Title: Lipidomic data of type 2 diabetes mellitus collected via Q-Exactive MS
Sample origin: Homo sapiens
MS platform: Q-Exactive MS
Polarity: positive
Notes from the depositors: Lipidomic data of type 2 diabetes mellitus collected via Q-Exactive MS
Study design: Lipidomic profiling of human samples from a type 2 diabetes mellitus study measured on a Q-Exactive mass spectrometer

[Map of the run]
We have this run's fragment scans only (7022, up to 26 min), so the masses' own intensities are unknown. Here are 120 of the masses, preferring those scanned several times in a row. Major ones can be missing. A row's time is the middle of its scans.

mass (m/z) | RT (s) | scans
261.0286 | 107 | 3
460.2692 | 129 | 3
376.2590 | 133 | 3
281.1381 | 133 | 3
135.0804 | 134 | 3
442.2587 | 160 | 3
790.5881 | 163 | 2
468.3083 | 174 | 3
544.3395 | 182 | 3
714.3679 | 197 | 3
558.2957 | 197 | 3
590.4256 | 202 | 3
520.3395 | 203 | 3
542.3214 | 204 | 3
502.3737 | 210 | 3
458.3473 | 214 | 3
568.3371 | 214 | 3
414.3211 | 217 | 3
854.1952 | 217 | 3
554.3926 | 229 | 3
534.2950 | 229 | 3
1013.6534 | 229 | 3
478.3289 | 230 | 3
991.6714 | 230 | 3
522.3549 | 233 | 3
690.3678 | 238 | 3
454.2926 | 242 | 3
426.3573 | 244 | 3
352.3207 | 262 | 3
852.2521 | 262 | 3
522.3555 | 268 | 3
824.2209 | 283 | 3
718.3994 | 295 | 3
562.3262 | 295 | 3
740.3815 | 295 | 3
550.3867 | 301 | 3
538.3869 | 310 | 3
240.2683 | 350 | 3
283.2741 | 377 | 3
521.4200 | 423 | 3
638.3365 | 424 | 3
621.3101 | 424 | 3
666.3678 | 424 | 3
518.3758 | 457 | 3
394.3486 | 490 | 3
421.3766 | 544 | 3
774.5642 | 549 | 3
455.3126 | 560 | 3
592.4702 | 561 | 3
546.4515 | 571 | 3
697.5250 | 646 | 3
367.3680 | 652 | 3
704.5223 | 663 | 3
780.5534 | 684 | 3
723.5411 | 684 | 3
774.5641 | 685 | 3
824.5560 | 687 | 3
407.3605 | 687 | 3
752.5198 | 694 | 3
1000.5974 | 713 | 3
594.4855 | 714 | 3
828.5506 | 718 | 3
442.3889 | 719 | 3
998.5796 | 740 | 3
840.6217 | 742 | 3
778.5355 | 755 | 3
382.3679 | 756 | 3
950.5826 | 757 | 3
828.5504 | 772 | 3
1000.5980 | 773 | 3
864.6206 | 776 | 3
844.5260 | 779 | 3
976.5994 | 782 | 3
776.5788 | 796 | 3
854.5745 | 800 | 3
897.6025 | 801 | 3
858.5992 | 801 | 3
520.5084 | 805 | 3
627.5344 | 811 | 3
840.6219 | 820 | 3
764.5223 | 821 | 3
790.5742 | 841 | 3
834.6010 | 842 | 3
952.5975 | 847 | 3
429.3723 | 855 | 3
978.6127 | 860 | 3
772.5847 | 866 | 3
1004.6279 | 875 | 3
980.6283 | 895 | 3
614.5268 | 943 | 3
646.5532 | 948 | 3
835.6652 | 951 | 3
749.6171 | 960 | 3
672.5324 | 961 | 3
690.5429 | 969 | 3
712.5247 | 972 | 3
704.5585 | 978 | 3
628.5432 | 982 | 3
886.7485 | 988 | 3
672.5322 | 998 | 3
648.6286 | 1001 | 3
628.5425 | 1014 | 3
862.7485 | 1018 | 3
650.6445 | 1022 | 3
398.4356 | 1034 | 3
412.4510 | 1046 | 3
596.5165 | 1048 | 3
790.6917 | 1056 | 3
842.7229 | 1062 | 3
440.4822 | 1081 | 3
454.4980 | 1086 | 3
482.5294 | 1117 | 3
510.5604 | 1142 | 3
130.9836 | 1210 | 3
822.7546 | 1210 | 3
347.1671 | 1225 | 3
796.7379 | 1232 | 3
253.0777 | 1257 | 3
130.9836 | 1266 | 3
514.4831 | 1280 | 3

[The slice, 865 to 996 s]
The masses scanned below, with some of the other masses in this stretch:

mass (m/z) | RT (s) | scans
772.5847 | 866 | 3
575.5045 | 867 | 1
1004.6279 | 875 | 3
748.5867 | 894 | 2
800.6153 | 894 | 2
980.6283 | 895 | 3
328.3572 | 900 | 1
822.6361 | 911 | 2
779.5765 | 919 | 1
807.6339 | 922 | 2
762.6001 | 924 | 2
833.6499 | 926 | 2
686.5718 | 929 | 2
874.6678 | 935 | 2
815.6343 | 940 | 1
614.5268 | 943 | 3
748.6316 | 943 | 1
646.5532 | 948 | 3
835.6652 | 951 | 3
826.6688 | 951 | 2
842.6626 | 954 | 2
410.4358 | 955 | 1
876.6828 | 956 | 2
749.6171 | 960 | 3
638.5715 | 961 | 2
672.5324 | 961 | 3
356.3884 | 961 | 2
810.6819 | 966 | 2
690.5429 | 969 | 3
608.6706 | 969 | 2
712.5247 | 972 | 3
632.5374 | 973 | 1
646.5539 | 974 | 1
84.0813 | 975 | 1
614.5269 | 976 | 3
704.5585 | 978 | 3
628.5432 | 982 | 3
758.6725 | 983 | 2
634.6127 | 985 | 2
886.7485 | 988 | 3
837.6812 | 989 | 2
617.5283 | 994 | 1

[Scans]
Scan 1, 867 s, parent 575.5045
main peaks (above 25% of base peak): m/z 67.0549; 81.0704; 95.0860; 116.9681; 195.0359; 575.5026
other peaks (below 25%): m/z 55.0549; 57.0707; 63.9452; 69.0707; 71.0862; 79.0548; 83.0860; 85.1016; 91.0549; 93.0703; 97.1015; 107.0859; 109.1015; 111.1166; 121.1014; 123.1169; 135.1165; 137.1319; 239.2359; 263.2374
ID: Tentative composition C37H67O4+. A better scan would help confirm this. (p = 0.80).
Annotated peaks:
- 55.0549 C4H7+
- 57.0707 C4H9+
- 67.0549 C5H7+
- 69.0707 C5H9+
- 71.0862 C5H11+
- 79.0548 C6H7+
- 81.0704 C6H9+
- 83.0860 C6H11+
- 85.1016 C6H13+
- 91.0549 C7H7+
- 93.0703 C7H9+
- 95.0860 C7H11+
- 97.1015 C7H13+
- 107.0859 C8H11+
- 109.1015 C8H13+
- 121.1014 C9H13+
- 123.1169 C9H15+
- 135.1165 C10H15+
- 263.2374 C18H31O+
- 575.5026 precursor

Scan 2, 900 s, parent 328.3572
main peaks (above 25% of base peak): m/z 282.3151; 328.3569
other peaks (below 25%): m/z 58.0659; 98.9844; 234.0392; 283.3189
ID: Ion formula C21H46NO+; adduct and structure open.

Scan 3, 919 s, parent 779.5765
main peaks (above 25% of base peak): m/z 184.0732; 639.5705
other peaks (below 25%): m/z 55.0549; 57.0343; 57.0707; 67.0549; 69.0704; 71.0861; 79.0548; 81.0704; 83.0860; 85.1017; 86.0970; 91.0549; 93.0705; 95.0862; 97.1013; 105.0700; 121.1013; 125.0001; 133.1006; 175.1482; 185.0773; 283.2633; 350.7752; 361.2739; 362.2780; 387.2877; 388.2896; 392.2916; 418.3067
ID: Likely the lipid PE O-40:6 (C45H80NO7P, [M+H]+). The selected precursor is its M+1 isotope peak. (p = 0.78)

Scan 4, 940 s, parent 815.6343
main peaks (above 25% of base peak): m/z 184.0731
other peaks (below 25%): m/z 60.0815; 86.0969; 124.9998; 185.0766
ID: Likely the lipid PC 38:2 (C46H88NO8P, [M+H]+). The selected precursor is its M+1 isotope peak. (p = 0.75)

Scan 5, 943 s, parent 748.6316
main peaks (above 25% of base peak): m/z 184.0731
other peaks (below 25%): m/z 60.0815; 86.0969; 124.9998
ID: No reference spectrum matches. Tentative formulas, best first: C41H87N3O6P+, score 0.11. Low-mass fragments fit 86.0969 C5H12N+.

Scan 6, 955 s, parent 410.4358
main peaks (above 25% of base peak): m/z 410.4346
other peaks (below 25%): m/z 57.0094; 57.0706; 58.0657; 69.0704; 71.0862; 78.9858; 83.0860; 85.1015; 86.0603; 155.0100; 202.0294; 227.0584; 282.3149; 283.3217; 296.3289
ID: Ion formula C27H56NO+; adduct and structure open. (p = 0.98).
Annotated peaks:
- 57.0706 C4H9+
- 58.0657 C3H8N+
- 69.0704 C5H9+
- 71.0862 C5H11+
- 83.0860 C6H11+
- 85.1015 C6H13+
- 86.0603 C4H8NO+
- 410.4346 precursor

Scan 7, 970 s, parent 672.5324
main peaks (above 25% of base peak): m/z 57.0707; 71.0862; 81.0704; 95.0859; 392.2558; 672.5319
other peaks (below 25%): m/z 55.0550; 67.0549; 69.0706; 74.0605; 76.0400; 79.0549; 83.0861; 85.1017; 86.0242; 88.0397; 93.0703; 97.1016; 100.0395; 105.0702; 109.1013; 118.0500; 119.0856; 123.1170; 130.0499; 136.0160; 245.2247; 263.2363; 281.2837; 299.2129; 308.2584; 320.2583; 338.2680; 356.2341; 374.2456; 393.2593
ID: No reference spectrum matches. No confident formula. Low-mass fragments fit 130.0499 C5H8NO3+, 123.1170 C9H15+, 119.0856 C9H11+, 118.0500 C4H8NO3+, 109.1013 C8H13+, 105.0702 C8H9+, 100.0395 C4H6NO2+, 97.1016 C7H13+, 95.0859 C7H11+, 93.0703 C7H9+, 88.0397 C3H6NO2+, 86.0242 C3H4NO2+, 85.1017 C6H13+, 83.0861 C6H11+, 81.0704 C6H9+, 79.0549 C6H7+, 76.0400 C2H6NO2+, 74.0605 C3H8NO+, 71.0862 C5H11+, 69.0706 C5H9+, 67.0549 C5H7+.

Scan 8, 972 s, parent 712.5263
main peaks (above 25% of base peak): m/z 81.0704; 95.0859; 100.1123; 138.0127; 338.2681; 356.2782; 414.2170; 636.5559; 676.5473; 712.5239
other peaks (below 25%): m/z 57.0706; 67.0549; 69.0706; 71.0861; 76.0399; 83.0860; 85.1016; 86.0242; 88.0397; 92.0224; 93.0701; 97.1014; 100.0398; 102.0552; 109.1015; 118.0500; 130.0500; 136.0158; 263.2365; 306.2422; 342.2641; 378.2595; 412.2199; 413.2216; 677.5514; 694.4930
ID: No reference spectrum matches. No confident formula. Low-mass fragments fit 130.0500 C5H8NO3+, 118.0500 C4H8NO3+, 109.1015 C8H13+, 102.0552 C4H8NO2+, 100.1123 C6H14N+, 100.0398 C4H6NO2+, 97.1014 C7H13+, 95.0859 C7H11+, 93.0701 C7H9+, 88.0397 C3H6NO2+, 86.0242 C3H4NO2+, 85.1016 C6H13+, 83.0860 C6H11+, 81.0704 C6H9+, 76.0399 C2H6NO2+, 71.0861 C5H11+, 67.0549 C5H7+.

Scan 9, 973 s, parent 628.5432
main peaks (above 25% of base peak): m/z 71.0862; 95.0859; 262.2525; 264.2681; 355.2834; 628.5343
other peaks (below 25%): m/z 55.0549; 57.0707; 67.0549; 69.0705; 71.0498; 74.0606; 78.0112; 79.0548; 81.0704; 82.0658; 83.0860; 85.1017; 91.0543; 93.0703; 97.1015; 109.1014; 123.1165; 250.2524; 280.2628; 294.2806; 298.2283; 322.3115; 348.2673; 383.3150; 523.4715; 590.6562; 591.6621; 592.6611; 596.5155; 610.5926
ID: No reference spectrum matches. No confident formula. Low-mass fragments fit 109.1014 C8H13+, 97.1015 C7H13+, 95.0859 C7H11+, 93.0703 C7H9+, 91.0543 C7H7+, 85.1017 C6H13+, 83.0860 C6H11+, 82.0658 C5H8N+, 81.0704 C6H9+, 79.0548 C6H7+, 74.0606 C3H8NO+, 71.0862 C5H11+, 71.0498 C4H7O+, 69.0705 C5H9+, 67.0549 C5H7+, 55.0549 C4H7+.

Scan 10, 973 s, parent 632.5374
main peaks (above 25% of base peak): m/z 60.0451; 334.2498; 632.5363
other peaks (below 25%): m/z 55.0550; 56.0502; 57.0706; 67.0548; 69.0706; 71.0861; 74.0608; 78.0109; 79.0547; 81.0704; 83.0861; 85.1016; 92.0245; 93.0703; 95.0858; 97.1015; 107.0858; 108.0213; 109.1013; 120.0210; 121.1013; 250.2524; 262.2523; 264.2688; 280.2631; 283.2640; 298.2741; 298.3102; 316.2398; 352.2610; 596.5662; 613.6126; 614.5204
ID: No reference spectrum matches. No confident formula. Low-mass fragments fit 121.1013 C9H13+, 109.1013 C8H13+, 107.0858 C8H11+, 97.1015 C7H13+, 95.0858 C7H11+, 93.0703 C7H9+, 92.0245 C4H2N3+, 85.1016 C6H13+, 83.0861 C6H11+, 81.0704 C6H9+, 79.0547 C6H7+, 74.0608 C3H8NO+, 71.0861 C5H11+, 69.0706 C5H9+, 67.0548 C5H7+, 60.0451 C2H6NO+.

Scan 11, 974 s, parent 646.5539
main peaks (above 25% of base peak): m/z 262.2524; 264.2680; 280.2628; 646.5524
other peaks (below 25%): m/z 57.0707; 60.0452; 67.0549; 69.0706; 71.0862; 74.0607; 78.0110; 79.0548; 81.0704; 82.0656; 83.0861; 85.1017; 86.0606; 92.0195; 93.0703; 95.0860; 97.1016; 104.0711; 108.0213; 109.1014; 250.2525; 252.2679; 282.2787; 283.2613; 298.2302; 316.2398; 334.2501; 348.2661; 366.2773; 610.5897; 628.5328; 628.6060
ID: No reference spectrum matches. No confident formula. Low-mass fragments fit 109.1014 C8H13+, 104.0711 C4H10NO2+, 97.1016 C7H13+, 95.0860 C7H11+, 93.0703 C7H9+, 86.0606 C4H8NO+, 85.1017 C6H13+, 83.0861 C6H11+, 82.0656 C5H8N+, 81.0704 C6H9+, 79.0548 C6H7+, 74.0607 C3H8NO+, 71.0862 C5H11+, 69.0706 C5H9+, 67.0549 C5H7+.

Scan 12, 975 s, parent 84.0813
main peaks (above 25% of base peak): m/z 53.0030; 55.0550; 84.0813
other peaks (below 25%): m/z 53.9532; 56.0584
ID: Tentative composition C5H10N+. (p = 0.85).
Annotated peaks:
- 55.0550 C4H7+ (loss of CH3N)
- 84.0813 precursor

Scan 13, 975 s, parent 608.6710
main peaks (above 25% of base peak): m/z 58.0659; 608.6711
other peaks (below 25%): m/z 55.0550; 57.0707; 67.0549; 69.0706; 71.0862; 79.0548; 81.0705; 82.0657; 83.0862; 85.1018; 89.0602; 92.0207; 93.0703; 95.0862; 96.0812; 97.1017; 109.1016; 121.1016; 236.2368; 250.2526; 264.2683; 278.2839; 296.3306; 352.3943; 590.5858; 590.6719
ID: Tentative composition C41H86NO+. A better scan would help confirm this. (p = 0.70).
Annotated peaks:
- 55.0550 C4H7+
- 57.0707 C4H9+
- 58.0659 C3H8N+
- 67.0549 C5H7+
- 69.0706 C5H9+
- 71.0862 C5H11+
- 81.0705 C6H9+
- 83.0862 C6H11+
- 85.1018 C6H13+
- 95.0862 C7H11+
- 97.1017 C7H13+
- 109.1016 C8H13+
- 352.3943 C24H50N+
- 608.6711 precursor

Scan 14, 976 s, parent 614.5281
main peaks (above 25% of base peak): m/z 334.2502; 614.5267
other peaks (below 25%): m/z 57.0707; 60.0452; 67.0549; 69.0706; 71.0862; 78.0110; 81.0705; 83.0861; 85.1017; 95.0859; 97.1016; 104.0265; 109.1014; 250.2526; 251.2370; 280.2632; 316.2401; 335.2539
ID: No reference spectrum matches. Tentative formulas, best first: C36H73NO4P+, score 0.10. Low-mass fragments fit 109.1014 C8H13+, 95.0859 C7H11+, 85.1017 C6H13+, 83.0861 C6H11+, 81.0705 C6H9+, 71.0862 C5H11+, 69.0706 C5H9+, 67.0549 C5H7+.

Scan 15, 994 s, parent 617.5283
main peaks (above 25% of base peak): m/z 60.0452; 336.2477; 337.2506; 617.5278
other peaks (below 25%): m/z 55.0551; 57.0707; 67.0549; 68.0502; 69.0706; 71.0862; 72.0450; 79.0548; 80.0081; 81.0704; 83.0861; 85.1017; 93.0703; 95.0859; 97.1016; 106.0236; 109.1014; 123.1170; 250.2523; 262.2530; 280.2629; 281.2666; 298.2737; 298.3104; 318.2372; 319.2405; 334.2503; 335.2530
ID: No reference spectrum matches. No confident formula. Low-mass fragments fit 109.1014 C8H13+, 97.1016 C7H13+, 95.0859 C7H11+, 85.1017 C6H13+, 83.0861 C6H11+, 81.0704 C6H9+, 71.0862 C5H11+, 69.0706 C5H9+, 67.0549 C5H7+.

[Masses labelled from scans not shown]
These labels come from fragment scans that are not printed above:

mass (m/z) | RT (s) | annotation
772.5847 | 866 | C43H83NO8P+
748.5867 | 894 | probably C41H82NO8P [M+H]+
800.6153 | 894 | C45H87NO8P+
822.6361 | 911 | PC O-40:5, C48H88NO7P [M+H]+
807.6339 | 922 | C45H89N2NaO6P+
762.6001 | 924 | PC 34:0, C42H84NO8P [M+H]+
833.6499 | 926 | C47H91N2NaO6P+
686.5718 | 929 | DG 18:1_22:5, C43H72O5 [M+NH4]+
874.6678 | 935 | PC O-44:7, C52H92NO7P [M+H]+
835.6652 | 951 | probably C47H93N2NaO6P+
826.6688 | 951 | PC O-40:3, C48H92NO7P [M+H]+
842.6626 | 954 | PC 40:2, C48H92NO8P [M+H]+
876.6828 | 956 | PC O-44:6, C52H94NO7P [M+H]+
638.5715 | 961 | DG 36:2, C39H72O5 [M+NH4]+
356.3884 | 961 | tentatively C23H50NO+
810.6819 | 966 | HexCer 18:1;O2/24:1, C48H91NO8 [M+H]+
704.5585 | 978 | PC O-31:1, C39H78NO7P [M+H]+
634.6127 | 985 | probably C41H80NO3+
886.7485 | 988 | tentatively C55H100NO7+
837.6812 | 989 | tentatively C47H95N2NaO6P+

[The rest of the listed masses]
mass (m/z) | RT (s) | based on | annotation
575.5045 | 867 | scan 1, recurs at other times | tentatively C37H67O4+ (perhaps background, or a peak's tail)
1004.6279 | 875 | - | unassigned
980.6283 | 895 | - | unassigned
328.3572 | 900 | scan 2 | probably C21H46NO+
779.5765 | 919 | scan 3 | perhaps an isotope peak of C45H81NO7P+
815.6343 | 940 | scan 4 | perhaps an isotope peak of C46H89NO8P+
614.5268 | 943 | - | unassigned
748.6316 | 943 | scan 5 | unassigned
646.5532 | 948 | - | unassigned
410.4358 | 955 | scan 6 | C27H56NO+
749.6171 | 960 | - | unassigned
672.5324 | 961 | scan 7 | unassigned
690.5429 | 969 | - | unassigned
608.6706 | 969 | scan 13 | tentatively C41H86NO+
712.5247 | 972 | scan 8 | unassigned
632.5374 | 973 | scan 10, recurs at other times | unassigned (perhaps background, or a peak's tail)
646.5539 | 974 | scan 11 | unassigned
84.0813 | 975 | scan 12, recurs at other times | tentatively C5H10N+ (perhaps background, or a peak's tail)
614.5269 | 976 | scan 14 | unassigned
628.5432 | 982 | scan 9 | unassigned
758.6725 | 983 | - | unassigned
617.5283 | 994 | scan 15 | unassigned